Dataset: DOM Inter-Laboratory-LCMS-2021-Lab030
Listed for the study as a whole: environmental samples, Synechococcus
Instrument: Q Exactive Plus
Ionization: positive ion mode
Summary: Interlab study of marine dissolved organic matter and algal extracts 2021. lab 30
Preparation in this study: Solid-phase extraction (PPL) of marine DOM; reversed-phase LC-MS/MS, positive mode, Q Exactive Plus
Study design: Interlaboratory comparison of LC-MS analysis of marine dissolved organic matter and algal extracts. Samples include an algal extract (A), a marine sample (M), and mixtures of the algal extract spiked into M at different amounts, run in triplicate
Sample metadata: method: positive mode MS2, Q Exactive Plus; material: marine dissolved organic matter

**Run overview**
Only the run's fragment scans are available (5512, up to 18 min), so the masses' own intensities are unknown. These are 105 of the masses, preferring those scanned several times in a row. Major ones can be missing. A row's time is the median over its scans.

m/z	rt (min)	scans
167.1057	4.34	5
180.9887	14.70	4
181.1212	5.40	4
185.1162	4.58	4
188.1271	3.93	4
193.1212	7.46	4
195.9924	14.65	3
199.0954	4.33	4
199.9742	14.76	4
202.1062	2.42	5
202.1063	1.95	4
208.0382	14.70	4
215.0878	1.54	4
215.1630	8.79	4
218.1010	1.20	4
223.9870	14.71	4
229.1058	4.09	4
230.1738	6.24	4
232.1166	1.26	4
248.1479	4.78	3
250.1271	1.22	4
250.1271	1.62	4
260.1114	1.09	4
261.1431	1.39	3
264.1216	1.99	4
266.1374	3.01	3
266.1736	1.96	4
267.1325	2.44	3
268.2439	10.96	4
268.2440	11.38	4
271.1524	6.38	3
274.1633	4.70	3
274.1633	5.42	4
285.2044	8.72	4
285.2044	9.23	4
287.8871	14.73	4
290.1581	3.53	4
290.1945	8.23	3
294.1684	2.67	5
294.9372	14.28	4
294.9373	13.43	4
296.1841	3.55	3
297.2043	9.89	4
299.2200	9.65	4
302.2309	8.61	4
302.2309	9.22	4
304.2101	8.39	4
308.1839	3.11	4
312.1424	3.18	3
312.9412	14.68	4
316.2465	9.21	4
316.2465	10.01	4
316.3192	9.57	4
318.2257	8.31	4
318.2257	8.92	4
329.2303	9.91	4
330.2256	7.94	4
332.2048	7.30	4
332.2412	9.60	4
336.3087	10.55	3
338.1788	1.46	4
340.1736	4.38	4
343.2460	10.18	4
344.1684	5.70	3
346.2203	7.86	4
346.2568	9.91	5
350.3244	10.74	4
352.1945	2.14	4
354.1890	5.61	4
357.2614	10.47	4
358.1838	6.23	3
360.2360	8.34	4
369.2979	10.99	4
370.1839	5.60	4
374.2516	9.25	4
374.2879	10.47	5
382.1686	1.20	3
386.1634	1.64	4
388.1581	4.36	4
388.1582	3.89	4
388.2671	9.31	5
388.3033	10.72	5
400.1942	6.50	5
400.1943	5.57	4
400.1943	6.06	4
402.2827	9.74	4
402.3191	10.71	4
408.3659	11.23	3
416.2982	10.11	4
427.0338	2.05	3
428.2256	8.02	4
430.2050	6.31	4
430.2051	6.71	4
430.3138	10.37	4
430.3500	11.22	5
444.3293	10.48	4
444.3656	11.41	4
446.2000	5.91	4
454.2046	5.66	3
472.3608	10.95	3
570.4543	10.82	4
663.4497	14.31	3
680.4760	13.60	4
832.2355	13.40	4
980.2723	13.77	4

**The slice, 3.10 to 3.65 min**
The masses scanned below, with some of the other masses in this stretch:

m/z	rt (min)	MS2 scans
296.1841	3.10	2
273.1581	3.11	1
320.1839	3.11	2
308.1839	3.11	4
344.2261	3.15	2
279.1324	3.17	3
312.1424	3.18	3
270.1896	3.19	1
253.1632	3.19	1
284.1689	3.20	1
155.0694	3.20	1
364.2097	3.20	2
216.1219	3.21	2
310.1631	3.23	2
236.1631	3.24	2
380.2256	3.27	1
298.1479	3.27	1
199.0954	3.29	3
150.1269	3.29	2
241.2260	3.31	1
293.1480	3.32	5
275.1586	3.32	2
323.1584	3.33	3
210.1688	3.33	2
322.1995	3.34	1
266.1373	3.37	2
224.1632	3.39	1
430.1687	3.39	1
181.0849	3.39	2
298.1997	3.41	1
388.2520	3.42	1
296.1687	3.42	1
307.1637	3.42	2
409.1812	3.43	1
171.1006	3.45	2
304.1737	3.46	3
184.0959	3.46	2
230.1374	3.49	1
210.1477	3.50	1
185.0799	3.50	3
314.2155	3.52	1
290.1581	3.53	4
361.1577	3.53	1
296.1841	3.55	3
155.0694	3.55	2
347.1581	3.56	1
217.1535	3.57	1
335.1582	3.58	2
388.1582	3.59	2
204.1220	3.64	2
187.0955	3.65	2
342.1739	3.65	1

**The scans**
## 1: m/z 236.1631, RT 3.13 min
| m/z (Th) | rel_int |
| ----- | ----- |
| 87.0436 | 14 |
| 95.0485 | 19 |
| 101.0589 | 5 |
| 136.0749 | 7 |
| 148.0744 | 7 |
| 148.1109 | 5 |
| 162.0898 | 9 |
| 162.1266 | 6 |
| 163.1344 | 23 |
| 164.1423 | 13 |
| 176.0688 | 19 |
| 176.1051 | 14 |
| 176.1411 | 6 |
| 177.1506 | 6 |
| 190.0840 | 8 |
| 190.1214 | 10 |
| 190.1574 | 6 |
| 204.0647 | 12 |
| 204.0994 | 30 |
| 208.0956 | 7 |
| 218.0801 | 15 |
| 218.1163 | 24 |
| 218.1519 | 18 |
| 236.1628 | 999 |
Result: The ion is C14H22NO2+.
Peak formulas, by exact mass:
- 87.0436: C4H7O2+
- 95.0485: C6H7O+
- 101.0589: C5H9O2+
- 136.0749: C8H10NO+
- 148.0744: C9H10NO+
- 148.1109: C10H14N+
- 162.0898: C10H12NO+
- 162.1266: C11H16N+
- 163.1344: C11H17N+•
- 164.1423: C11H18N+
- 176.1051: C11H14NO+
- 177.1506: C12H19N+•
- 190.1214: C12H16NO+
- 190.1574: C13H20N+
- 218.1519: C14H20NO+
- 236.1628: C14H22NO2+ (precursor)

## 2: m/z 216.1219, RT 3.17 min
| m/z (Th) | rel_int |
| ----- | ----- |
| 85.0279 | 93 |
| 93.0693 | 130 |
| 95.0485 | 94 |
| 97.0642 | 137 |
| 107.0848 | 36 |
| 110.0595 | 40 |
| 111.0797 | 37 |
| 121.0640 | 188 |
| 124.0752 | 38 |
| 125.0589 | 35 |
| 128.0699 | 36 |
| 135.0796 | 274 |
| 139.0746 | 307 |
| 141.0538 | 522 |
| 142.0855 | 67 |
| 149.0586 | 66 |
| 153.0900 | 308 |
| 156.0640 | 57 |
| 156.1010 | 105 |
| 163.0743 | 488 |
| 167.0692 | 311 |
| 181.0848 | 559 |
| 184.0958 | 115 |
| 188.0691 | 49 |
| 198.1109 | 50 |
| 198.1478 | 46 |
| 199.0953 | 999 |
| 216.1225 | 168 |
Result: The ion is C10H18NO4+.
Peak formulas, by exact mass:
- 85.0279: C4H5O2+
- 93.0693: C7H9+
- 95.0485: C6H7O+
- 97.0642: C6H9O+
- 121.0640: C8H9O+
- 135.0796: C9H11O+
- 139.0746: C8H11O2+
- 141.0538: C7H9O3+
- 149.0586: C9H9O2+
- 153.0900: C9H13O2+
- 156.0640: C7H10NO3+
- 156.1010: C8H14NO2+
- 163.0743: C10H11O2+
- 167.0692: C9H11O3+
- 181.0848: C10H13O3+
- 184.0958: C9H14NO3+
- 198.1109: C10H16NO3+
- 199.0953: C10H15O4+
- 216.1225: C10H18NO4+ (precursor)

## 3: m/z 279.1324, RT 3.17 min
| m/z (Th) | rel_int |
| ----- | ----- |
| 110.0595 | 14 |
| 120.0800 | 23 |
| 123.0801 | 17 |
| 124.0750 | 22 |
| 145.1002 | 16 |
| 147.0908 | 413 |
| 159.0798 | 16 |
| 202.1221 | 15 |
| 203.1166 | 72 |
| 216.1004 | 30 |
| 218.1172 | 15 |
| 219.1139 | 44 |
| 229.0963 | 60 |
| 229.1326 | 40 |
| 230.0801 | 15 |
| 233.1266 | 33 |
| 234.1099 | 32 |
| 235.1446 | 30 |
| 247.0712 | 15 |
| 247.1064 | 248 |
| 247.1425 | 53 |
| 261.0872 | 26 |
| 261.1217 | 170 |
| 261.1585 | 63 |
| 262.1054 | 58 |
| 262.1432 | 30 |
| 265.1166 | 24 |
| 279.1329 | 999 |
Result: The ion is C14H19N2O4+.
Peak formulas, by exact mass:
- 120.0800: C8H10N+
- 123.0801: C8H11O+
- 124.0750: C7H10NO+
- 147.0908: C9H11N2+
- 203.1166: C12H15N2O+
- 216.1004: C13H14NO2+
- 229.0963: C13H13N2O2+
- 233.1266: C13H17N2O2+
- 247.1064: C13H15N2O3+
- 261.1217: C14H17N2O3+
- 262.1054: C14H16NO4+
- 265.1166: C13H17N2O4+
- 279.1329: C14H19N2O4+ (precursor)

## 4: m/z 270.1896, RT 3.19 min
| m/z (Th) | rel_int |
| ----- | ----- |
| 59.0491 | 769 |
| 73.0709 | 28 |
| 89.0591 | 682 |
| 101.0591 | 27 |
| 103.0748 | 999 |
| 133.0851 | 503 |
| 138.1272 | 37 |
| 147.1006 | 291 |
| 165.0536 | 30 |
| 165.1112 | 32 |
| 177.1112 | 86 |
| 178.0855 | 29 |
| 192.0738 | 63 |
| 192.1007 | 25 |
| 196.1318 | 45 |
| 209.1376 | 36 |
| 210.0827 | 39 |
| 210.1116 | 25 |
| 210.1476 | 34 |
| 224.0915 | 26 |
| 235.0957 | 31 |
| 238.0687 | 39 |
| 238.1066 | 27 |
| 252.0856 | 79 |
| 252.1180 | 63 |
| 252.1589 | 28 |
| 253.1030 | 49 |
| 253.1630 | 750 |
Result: [M+NH4]+ of C11H24O6; best candidate, uncertain: 2,5,8,11,14-Pentaoxahexadecan-16-ol, COCCOCCOCCOCCOCCO.
Peak formulas, by exact mass:
- 59.0491: C3H7O+
- 89.0591: C4H9O2+
- 103.0748: C5H11O2+
- 133.0851: C6H13O3+
- 147.1006: C7H15O3+
- 177.1112: C8H17O4+
- 253.1630: C11H25O6+
Structure candidates for C11H24O6 [M+NH4]+, most likely first:
- 63% 2,5,8,11,14-Pentaoxahexadecan-16-ol, COCCOCCOCCOCCOCCO
- 37% none of these

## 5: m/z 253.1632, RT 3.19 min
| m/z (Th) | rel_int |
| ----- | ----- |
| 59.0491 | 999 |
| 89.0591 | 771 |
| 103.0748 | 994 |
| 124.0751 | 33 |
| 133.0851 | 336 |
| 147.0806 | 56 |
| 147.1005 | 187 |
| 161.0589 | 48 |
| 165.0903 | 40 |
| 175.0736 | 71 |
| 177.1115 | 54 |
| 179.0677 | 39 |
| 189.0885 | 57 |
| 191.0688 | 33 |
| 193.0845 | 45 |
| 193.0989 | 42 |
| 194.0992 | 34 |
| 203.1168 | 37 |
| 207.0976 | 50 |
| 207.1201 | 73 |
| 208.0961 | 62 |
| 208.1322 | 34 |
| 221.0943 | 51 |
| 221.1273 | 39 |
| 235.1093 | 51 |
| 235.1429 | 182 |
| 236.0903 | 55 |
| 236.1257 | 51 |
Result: Elutes with scan 4, and together they fit one molecule, C11H24O6, as [M+NH4]+ there and [M+H]+ here. From this scan alone: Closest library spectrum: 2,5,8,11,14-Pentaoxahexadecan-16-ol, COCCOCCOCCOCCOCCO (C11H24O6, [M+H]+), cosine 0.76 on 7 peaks; too weak to name it. Tentative formulas, best first: C11H25O6+ 0.82. If right, neutral C11H24O6, [M+H]+. If C11H25O6+: assigned ions: 177.1115 C8H17O4+, 147.1005 C7H15O3+, 133.0851 C6H13O3+, 103.0748 C5H11O2+, 89.0591 C4H9O2+, 59.0491 C3H7O+.

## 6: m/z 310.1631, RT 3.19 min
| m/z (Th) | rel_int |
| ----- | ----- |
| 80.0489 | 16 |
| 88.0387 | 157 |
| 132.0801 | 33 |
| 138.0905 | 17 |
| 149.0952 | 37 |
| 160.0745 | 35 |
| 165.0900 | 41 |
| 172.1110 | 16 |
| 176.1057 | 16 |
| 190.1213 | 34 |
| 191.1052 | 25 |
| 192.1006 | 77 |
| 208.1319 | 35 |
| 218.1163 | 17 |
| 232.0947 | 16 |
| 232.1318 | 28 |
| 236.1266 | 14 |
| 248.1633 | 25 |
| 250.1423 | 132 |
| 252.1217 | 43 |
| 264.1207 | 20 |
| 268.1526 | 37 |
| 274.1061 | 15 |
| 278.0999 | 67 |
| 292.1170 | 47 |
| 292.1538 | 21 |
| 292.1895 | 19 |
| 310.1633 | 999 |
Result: The ion is C16H24NO5+.
Peak formulas, by exact mass:
- 80.0489: C5H6N+
- 88.0387: C3H6NO2+
- 132.0801: C9H10N+
- 138.0905: C8H12NO+
- 149.0952: C10H13O+
- 160.0745: C10H10NO+
- 165.0900: C10H13O2+
- 172.1110: C12H14N+
- 176.1057: C11H14NO+
- 190.1213: C12H16NO+
- 191.1052: C12H15O2+
- 192.1006: C11H14NO2+
- 208.1319: C12H18NO2+
- 218.1163: C13H16NO2+
- 232.0947: C13H14NO3+
- 232.1318: C14H18NO2+
- 236.1266: C13H18NO3+
- 248.1633: C15H22NO2+
- 250.1423: C14H20NO3+
- 252.1217: C13H18NO4+
- 264.1207: C14H18NO4+
- 268.1526: C14H22NO4+
- 310.1633: C16H24NO5+ (precursor)

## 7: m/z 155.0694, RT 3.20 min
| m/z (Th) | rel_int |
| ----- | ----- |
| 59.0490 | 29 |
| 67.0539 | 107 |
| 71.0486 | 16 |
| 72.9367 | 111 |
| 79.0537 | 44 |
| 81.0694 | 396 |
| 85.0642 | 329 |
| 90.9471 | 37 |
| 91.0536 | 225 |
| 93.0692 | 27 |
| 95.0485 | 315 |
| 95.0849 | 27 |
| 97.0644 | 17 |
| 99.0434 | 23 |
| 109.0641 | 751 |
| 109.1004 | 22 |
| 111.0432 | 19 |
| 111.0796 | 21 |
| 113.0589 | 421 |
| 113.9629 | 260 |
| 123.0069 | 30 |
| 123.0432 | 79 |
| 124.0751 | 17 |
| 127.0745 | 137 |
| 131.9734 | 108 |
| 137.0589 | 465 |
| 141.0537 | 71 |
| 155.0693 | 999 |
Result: The ion is C8H11O3+. May be an in-source fragment.
Peak formulas, by exact mass:
- 67.0539: C5H7+
- 79.0537: C6H7+
- 81.0694: C6H9+
- 85.0642: C5H9O+
- 91.0536: C7H7+
- 95.0485: C6H7O+
- 109.0641: C7H9O+
- 113.0589: C6H9O2+
- 123.0432: C7H7O2+
- 127.0745: C7H11O2+
- 137.0589: C8H9O2+
- 141.0537: C7H9O3+
- 155.0693: C8H11O3+ (precursor)

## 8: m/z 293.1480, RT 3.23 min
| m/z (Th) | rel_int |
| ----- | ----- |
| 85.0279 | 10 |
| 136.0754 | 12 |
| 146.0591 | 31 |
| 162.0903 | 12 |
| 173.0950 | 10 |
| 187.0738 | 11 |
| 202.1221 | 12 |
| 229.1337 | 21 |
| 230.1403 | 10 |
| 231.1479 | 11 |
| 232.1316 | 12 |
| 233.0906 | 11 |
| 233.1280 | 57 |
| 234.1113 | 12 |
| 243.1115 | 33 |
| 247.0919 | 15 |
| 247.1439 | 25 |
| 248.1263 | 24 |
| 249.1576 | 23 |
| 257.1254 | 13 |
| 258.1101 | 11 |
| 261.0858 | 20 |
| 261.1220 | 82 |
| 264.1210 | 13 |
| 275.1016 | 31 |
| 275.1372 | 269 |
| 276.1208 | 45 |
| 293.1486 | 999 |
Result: The ion is C15H21N2O4+.
Peak formulas, by exact mass:
- 136.0754: C8H10NO+
- 146.0591: C9H8NO+
- 162.0903: C10H12NO+
- 202.1221: C13H16NO+
- 231.1479: C14H19N2O+
- 232.1316: C14H18NO2+
- 233.0906: C12H13N2O3+
- 233.1280: C13H17N2O2+
- 234.1113: C13H16NO3+
- 243.1115: C14H15N2O2+
- 248.1263: C14H18NO3+
- 249.1576: C14H21N2O2+
- 258.1101: C15H16NO3+
- 261.1220: C14H17N2O3+
- 264.1210: C14H18NO4+
- 275.1372: C15H19N2O3+
- 276.1208: C15H18NO4+
- 293.1486: C15H21N2O4+ (precursor)

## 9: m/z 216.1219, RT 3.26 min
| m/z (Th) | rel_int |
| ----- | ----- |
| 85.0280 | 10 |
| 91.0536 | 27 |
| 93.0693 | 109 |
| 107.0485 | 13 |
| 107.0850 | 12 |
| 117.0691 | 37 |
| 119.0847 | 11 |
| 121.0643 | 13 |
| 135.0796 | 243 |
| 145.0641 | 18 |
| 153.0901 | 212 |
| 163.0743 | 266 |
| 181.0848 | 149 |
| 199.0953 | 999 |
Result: C10H18NO4+; most likely C10H14O4 as [M+NH4]+. No structure assigned.
Peak formulas, by exact mass:
- 93.0693: C7H9+
- 135.0796: C9H11O+
- 153.0901: C9H13O2+
- 163.0743: C10H11O2+
- 181.0848: C10H13O3+
- 199.0953: C10H15O4+
Structure candidates for C10H14O4 [M+NH4]+, most likely first:
- 5% 5-[2-(5-oxooxolan-2-yl)ethyl]oxolan-2-one, O=C1CCC(CCC2CCC(=O)O2)O1
- 5% 5-methyl-5-[(5-oxooxolan-2-yl)methyl]oxolan-2-one, CC1(CC2CCC(=O)O2)CCC(=O)O1
- 90% none of these

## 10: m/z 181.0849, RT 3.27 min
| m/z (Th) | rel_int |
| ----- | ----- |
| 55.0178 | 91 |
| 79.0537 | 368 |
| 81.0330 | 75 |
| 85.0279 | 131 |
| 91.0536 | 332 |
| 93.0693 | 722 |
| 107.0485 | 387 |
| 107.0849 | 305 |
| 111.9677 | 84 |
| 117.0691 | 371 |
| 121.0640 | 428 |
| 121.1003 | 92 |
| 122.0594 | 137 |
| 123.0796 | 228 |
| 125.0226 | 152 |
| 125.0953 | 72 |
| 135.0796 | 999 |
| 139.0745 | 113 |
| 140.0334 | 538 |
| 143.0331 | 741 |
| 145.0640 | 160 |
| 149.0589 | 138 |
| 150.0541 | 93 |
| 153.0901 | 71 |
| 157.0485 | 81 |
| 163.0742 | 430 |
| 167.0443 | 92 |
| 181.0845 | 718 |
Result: C10H13O3+; most likely C10H12O3 as [M+H]+. No structure assigned.
Peak formulas, by exact mass:
- 55.0178: C3H3O+
- 79.0537: C6H7+
- 81.0330: C5H5O+
- 85.0279: C4H5O2+
- 91.0536: C7H7+
- 93.0693: C7H9+
- 107.0485: C7H7O+
- 107.0849: C8H11+
- 117.0691: C9H9+
- 121.0640: C8H9O+
- 123.0796: C8H11O+
- 125.0226: C6H5O3+
- 125.0953: C8H13O+
- 135.0796: C9H11O+
- 139.0745: C8H11O2+
- 145.0640: C10H9O+
- 149.0589: C9H9O2+
- 153.0901: C9H13O2+
- 163.0742: C10H11O2+
- 181.0845: C10H13O3+ (precursor)

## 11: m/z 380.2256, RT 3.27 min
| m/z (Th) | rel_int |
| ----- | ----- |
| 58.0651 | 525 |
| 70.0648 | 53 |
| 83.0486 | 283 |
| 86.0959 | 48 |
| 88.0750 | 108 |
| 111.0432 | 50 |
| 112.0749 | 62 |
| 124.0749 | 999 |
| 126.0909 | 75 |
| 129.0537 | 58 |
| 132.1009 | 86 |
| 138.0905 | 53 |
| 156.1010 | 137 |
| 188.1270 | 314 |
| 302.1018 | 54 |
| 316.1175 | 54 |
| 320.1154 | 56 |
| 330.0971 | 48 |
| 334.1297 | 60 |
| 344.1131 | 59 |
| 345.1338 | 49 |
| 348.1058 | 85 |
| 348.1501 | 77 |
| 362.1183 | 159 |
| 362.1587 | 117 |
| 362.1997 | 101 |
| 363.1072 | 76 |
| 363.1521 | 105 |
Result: C17H34NO8+; most likely C17H33NO8 as [M+H]+. No structure assigned.
Peak formulas, by exact mass:
- 58.0651: C3H8N+
- 70.0648: C4H8N+
- 83.0486: C5H7O+
- 86.0959: C5H12N+
- 88.0750: C4H10NO+
- 111.0432: C6H7O2+
- 112.0749: C6H10NO+
- 124.0749: C7H10NO+
- 126.0909: C7H12NO+
- 129.0537: C6H9O3+
- 132.1009: C6H14NO2+
- 138.0905: C8H12NO+
- 156.1010: C8H14NO2+
- 188.1270: C9H18NO3+

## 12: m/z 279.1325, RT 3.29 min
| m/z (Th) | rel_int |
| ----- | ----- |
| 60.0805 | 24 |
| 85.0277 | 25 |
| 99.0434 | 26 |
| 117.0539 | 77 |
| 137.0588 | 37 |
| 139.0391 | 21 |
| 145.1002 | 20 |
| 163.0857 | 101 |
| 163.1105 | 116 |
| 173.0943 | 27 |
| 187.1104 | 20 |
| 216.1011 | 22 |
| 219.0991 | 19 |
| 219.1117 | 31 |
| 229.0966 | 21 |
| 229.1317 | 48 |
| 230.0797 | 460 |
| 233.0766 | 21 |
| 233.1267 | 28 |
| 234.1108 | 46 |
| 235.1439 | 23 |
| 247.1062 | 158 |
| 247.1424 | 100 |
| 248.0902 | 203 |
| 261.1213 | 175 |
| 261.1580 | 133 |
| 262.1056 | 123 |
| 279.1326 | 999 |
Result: The ion is C14H19N2O4+. May be an in-source fragment.
Peak formulas, by exact mass:
- 60.0805: C3H10N+
- 85.0277: C4H5O2+
- 99.0434: C5H7O2+
- 117.0539: C5H9O3+
- 137.0588: C8H9O2+
- 139.0391: C7H7O3+
- 145.1002: C11H13+
- 163.0857: C9H11N2O+
- 163.1105: C11H15O+
- 173.0943: C12H13O+
- 187.1104: C13H15O+
- 216.1011: C13H14NO2+
- 219.1117: C12H15N2O2+
- 229.0966: C13H13N2O2+
- 230.0797: C13H12NO3+
- 233.1267: C13H17N2O2+
- 234.1108: C13H16NO3+
- 247.1062: C13H15N2O3+
- 248.0902: C13H14NO4+
- 261.1213: C14H17N2O3+
- 262.1056: C14H16NO4+
- 279.1326: C14H19N2O4+ (precursor)

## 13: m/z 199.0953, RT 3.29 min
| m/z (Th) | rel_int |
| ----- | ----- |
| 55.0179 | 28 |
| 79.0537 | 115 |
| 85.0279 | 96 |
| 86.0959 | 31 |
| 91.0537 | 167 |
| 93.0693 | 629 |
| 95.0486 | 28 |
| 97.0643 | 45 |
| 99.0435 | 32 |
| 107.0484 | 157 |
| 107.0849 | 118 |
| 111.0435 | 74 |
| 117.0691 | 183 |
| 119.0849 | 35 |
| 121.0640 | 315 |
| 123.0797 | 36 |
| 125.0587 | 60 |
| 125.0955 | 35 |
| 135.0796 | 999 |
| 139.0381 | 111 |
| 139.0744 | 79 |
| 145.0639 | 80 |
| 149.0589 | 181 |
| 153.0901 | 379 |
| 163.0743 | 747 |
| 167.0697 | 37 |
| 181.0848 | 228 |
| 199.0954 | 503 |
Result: Appears at about the same time as scan 9, and together they fit one molecule, C10H14O4, as [M+NH4]+ there and [M+H]+ here. So this ion is probably C10H15O4+.
Peak formulas, by exact mass:
- 79.0537: C6H7+
- 85.0279: C4H5O2+
- 91.0537: C7H7+
- 93.0693: C7H9+
- 97.0643: C6H9O+
- 107.0484: C7H7O+
- 107.0849: C8H11+
- 111.0435: C6H7O2+
- 117.0691: C9H9+
- 121.0640: C8H9O+
- 125.0587: C7H9O2+
- 135.0796: C9H11O+
- 139.0381: C7H7O3+
- 139.0744: C8H11O2+
- 145.0639: C10H9O+
- 149.0589: C9H9O2+
- 153.0901: C9H13O2+
- 163.0743: C10H11O2+
- 181.0848: C10H13O3+
- 199.0954: C10H15O4+ (precursor)

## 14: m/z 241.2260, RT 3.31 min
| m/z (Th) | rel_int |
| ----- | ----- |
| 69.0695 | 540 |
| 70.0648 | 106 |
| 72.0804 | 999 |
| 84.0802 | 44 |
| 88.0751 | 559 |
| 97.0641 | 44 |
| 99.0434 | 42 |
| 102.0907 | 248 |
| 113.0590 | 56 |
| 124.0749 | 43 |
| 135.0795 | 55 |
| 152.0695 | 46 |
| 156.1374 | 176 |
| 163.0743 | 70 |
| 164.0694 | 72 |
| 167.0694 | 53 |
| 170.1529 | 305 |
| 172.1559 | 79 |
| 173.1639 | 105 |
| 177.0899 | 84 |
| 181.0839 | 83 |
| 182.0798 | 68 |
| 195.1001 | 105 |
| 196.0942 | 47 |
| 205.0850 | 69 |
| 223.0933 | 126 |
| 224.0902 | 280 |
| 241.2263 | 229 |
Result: Tentative composition C14H29N2O+. This spectrum alone may not be enough to confirm it.
Peak formulas, by exact mass:
- 69.0695: C5H9+
- 70.0648: C4H8N+
- 72.0804: C4H10N+
- 84.0802: C5H10N+
- 88.0751: C4H10NO+
- 97.0641: C6H9O+
- 102.0907: C5H12NO+
- 124.0749: C7H10NO+
- 156.1374: C9H18NO+
- 170.1529: C10H20NO+
- 173.1639: C9H21N2O+
- 241.2263: C14H29N2O+ (precursor)

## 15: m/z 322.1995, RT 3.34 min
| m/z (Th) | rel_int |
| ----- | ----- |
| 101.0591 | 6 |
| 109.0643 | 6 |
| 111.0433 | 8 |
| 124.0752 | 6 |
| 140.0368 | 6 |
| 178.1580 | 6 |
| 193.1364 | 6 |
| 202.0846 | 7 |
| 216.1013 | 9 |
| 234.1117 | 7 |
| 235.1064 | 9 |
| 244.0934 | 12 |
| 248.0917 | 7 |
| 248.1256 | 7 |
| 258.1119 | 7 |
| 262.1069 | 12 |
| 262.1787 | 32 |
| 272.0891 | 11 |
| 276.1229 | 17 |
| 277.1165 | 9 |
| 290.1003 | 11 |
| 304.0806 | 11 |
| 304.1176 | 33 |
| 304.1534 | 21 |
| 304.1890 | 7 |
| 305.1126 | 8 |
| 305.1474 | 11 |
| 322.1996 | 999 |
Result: Tentative composition C18H28NO4+. This spectrum alone may not be enough to confirm it.

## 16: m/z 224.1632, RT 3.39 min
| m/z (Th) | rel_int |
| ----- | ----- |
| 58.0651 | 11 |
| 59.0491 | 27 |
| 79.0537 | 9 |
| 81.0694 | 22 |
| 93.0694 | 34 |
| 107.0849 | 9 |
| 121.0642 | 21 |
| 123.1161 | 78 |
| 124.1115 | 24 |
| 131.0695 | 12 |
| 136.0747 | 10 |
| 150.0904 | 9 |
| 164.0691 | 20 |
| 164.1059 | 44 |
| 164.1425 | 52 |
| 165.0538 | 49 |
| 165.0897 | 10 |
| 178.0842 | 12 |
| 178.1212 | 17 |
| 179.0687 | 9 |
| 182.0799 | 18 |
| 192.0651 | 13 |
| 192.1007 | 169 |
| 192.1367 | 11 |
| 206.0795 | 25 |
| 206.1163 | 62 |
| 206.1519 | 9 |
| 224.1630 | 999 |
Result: Tentative composition C13H22NO2+.

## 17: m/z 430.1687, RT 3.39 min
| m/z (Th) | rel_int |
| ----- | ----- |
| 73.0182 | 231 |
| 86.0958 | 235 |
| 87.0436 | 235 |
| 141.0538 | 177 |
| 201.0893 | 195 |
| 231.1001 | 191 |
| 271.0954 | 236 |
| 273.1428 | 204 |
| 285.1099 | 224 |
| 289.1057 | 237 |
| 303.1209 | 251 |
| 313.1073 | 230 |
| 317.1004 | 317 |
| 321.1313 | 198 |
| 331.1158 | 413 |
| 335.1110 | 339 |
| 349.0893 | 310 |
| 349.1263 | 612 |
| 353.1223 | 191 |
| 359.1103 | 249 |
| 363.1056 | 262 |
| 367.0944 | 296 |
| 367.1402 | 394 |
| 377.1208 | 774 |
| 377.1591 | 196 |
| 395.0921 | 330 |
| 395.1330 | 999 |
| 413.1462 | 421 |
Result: The ion is C19H28NO10+.
Peak formulas, by exact mass:
- 87.0436: C4H7O2+
- 141.0538: C7H9O3+
- 201.0893: C13H13O2+
- 231.1001: C14H15O3+
- 271.0954: C16H15O4+
- 285.1099: C17H17O4+
- 289.1057: C16H17O5+
- 303.1209: C17H19O5+
- 317.1004: C17H17O6+
- 321.1313: C17H21O6+
- 331.1158: C18H19O6+
- 335.1110: C17H19O7+
- 349.0893: C17H17O8+
- 349.1263: C18H21O7+
- 359.1103: C19H19O7+
- 363.1056: C18H19O8+
- 377.1208: C19H21O8+

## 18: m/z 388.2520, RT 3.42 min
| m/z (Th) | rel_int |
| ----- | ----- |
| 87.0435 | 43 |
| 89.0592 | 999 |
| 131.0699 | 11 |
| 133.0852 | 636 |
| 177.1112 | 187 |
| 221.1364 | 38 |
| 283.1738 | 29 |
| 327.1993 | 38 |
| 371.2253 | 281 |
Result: [M+NH4]+ of C16H34O9: Octaethylene glycol, OCCOCCOCCOCCOCCOCCOCCOCCO. Class: Organooxygen compounds.
Peak formulas, by exact mass:
- 87.0435: C4H7O2+
- 89.0592: C4H9O2+ (*CCOCCO)
- 133.0852: C6H13O3+ (*CCOCCOCCO)
- 177.1112: C8H17O4+ (*CCOCCOCCOCCO)
- 371.2253: C16H35O9+
Structure candidates for C16H34O9 [M+NH4]+, most likely first:
- 92% Octaethylene glycol, OCCOCCOCCOCCOCCOCCOCCOCCO
- 8% none of these

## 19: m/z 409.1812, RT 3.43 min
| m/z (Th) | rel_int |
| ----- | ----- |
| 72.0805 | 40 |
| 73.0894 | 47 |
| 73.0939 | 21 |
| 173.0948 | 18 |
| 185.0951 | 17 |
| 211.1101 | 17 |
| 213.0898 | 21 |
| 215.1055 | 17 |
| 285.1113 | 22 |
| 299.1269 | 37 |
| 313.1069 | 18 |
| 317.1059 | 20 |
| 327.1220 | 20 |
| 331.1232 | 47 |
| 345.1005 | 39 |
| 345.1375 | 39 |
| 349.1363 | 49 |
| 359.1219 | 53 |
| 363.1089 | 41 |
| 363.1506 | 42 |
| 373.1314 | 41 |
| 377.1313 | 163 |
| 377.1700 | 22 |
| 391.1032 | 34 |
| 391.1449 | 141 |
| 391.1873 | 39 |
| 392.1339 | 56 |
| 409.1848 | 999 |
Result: Elutes with scan 18, and together they fit one molecule, C16H34O9, as [M+NH4]+ there and [M+K]+ here. Without that clue: Fragments with one fitting formula: 72.0805 C4H10N+.

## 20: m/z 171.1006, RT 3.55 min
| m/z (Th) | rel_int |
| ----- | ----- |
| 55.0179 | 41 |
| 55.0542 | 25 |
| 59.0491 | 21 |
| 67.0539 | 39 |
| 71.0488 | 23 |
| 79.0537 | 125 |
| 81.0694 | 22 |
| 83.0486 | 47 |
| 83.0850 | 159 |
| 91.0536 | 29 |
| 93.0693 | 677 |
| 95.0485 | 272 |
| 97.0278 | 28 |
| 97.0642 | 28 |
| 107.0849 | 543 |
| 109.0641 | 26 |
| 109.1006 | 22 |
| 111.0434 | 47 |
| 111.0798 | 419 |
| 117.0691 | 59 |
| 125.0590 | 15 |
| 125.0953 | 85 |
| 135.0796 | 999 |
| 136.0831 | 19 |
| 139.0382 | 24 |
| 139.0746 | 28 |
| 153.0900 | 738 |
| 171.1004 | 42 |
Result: The ion is C9H15O3+.
Peak formulas, by exact mass:
- 55.0179: C3H3O+
- 79.0537: C6H7+
- 83.0486: C5H7O+
- 83.0850: C6H11+
- 93.0693: C7H9+
- 95.0485: C6H7O+
- 107.0849: C8H11+
- 111.0434: C6H7O2+
- 111.0798: C7H11O+
- 117.0691: C9H9+
- 125.0953: C8H13O+
- 135.0796: C9H11O+
- 153.0900: C9H13O2+
- 171.1004: C9H15O3+ (precursor)

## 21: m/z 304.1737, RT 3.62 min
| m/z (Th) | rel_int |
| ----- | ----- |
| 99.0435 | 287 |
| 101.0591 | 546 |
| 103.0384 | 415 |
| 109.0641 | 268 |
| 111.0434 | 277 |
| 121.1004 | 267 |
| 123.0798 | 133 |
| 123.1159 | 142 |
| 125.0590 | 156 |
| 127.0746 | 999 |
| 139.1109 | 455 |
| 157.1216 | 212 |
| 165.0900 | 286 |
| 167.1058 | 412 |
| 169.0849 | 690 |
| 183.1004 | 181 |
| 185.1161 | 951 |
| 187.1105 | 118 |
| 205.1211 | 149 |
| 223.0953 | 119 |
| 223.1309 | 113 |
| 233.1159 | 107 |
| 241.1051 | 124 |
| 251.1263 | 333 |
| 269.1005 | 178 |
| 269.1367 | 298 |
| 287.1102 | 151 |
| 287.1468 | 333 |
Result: The ion is C14H26NO6+.
Peak formulas, by exact mass:
- 99.0435: C5H7O2+
- 101.0591: C5H9O2+
- 103.0384: C4H7O3+
- 109.0641: C7H9O+
- 111.0434: C6H7O2+
- 121.1004: C9H13+
- 123.0798: C8H11O+
- 123.1159: C9H15+
- 125.0590: C7H9O2+
- 127.0746: C7H11O2+
- 139.1109: C9H15O+
- 157.1216: C9H17O2+
- 165.0900: C10H13O2+
- 167.1058: C10H15O2+
- 169.0849: C9H13O3+
- 183.1004: C10H15O3+
- 185.1161: C10H17O3+
- 187.1105: C13H15O+
- 205.1211: C13H17O2+
- 223.0953: C12H15O4+
- 223.1309: C13H19O3+
- 233.1159: C14H17O3+
- 241.1051: C12H17O5+
- 251.1263: C14H19O4+
- 269.1367: C14H21O5+
- 287.1468: C14H23O6+

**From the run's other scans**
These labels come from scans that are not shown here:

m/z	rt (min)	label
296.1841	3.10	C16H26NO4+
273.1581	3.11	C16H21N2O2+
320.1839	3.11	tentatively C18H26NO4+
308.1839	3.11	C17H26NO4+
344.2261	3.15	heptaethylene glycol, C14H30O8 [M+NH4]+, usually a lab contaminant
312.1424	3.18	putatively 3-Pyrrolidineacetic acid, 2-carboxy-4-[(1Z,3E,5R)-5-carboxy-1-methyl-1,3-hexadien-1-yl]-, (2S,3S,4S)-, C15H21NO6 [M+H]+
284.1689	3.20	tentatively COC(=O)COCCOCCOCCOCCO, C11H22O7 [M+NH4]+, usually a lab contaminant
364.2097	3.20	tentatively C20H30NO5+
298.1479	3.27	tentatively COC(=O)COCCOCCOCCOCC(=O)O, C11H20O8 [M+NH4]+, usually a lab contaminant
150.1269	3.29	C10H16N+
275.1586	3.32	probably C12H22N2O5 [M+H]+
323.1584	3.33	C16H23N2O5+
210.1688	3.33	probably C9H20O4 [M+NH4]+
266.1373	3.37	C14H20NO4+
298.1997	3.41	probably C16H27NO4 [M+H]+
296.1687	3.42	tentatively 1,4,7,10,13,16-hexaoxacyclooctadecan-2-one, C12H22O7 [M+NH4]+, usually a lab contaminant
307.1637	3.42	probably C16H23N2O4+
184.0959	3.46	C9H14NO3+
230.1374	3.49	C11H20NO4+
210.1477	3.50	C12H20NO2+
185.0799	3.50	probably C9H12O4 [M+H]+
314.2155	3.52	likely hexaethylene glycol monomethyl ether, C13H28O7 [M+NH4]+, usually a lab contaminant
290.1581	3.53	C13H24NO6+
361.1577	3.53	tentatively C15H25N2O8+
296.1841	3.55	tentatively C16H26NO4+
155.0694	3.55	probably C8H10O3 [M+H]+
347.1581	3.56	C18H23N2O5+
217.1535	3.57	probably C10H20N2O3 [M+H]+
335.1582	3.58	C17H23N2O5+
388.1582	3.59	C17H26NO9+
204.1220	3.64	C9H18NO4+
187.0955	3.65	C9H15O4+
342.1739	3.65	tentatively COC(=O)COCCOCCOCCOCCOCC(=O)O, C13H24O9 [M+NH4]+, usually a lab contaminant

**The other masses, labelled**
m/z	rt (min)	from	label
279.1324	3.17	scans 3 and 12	C14H19N2O4+
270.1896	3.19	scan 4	tentatively 2,5,8,11,14-Pentaoxahexadecan-16-ol, C11H24O6 [M+NH4]+, usually a lab contaminant
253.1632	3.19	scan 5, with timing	probably [M+H]+ of the molecule that gives 270.1896 (tentatively 2,5,8,11,14-Pentaoxahexadecan-16-ol), usually a lab contaminant
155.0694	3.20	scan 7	C8H11O3+
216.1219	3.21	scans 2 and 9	probably C10H14O4 [M+NH4]+
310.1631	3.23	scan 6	C16H24NO5+
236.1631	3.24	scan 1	C14H22NO2+
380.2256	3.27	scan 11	probably C17H33NO8 [M+H]+
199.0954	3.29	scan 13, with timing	probably [M+H]+ of the molecule that gives 216.1219 (C10H14O4)
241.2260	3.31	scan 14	tentatively C14H29N2O+
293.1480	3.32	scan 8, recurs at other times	C15H21N2O4+ (perhaps background, or a peak's tail)
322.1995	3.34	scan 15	tentatively C18H28NO4+
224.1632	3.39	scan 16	tentatively C13H22NO2+
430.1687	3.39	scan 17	C19H28NO10+
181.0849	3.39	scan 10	probably C10H12O3 [M+H]+
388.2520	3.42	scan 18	Octaethylene glycol, C16H34O9 [M+NH4]+, usually a lab contaminant
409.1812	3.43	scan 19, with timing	probably [M+K]+ of the molecule that gives 388.2520 (Octaethylene glycol), usually a lab contaminant
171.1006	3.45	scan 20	C9H15O3+
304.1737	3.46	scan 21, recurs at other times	C14H26NO6+ (perhaps background, or a peak's tail)

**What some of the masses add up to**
- At 3.19 min, 2 masses probably come from one molecule, tentatively 2,5,8,11,14-Pentaoxahexadecan-16-ol (C11H24O6), usually a lab contaminant: 270.1896 [M+NH4]+ and 253.1632 [M+H]+.
- At 3.21 min, 2 masses probably come from one molecule, C10H14O4: 216.1219 [M+NH4]+ and 199.0954 [M+H]+.
- At 3.42 min, 2 masses probably come from one molecule, Octaethylene glycol (C16H34O9), usually a lab contaminant: 388.2520 [M+NH4]+ and 409.1812 [M+K]+.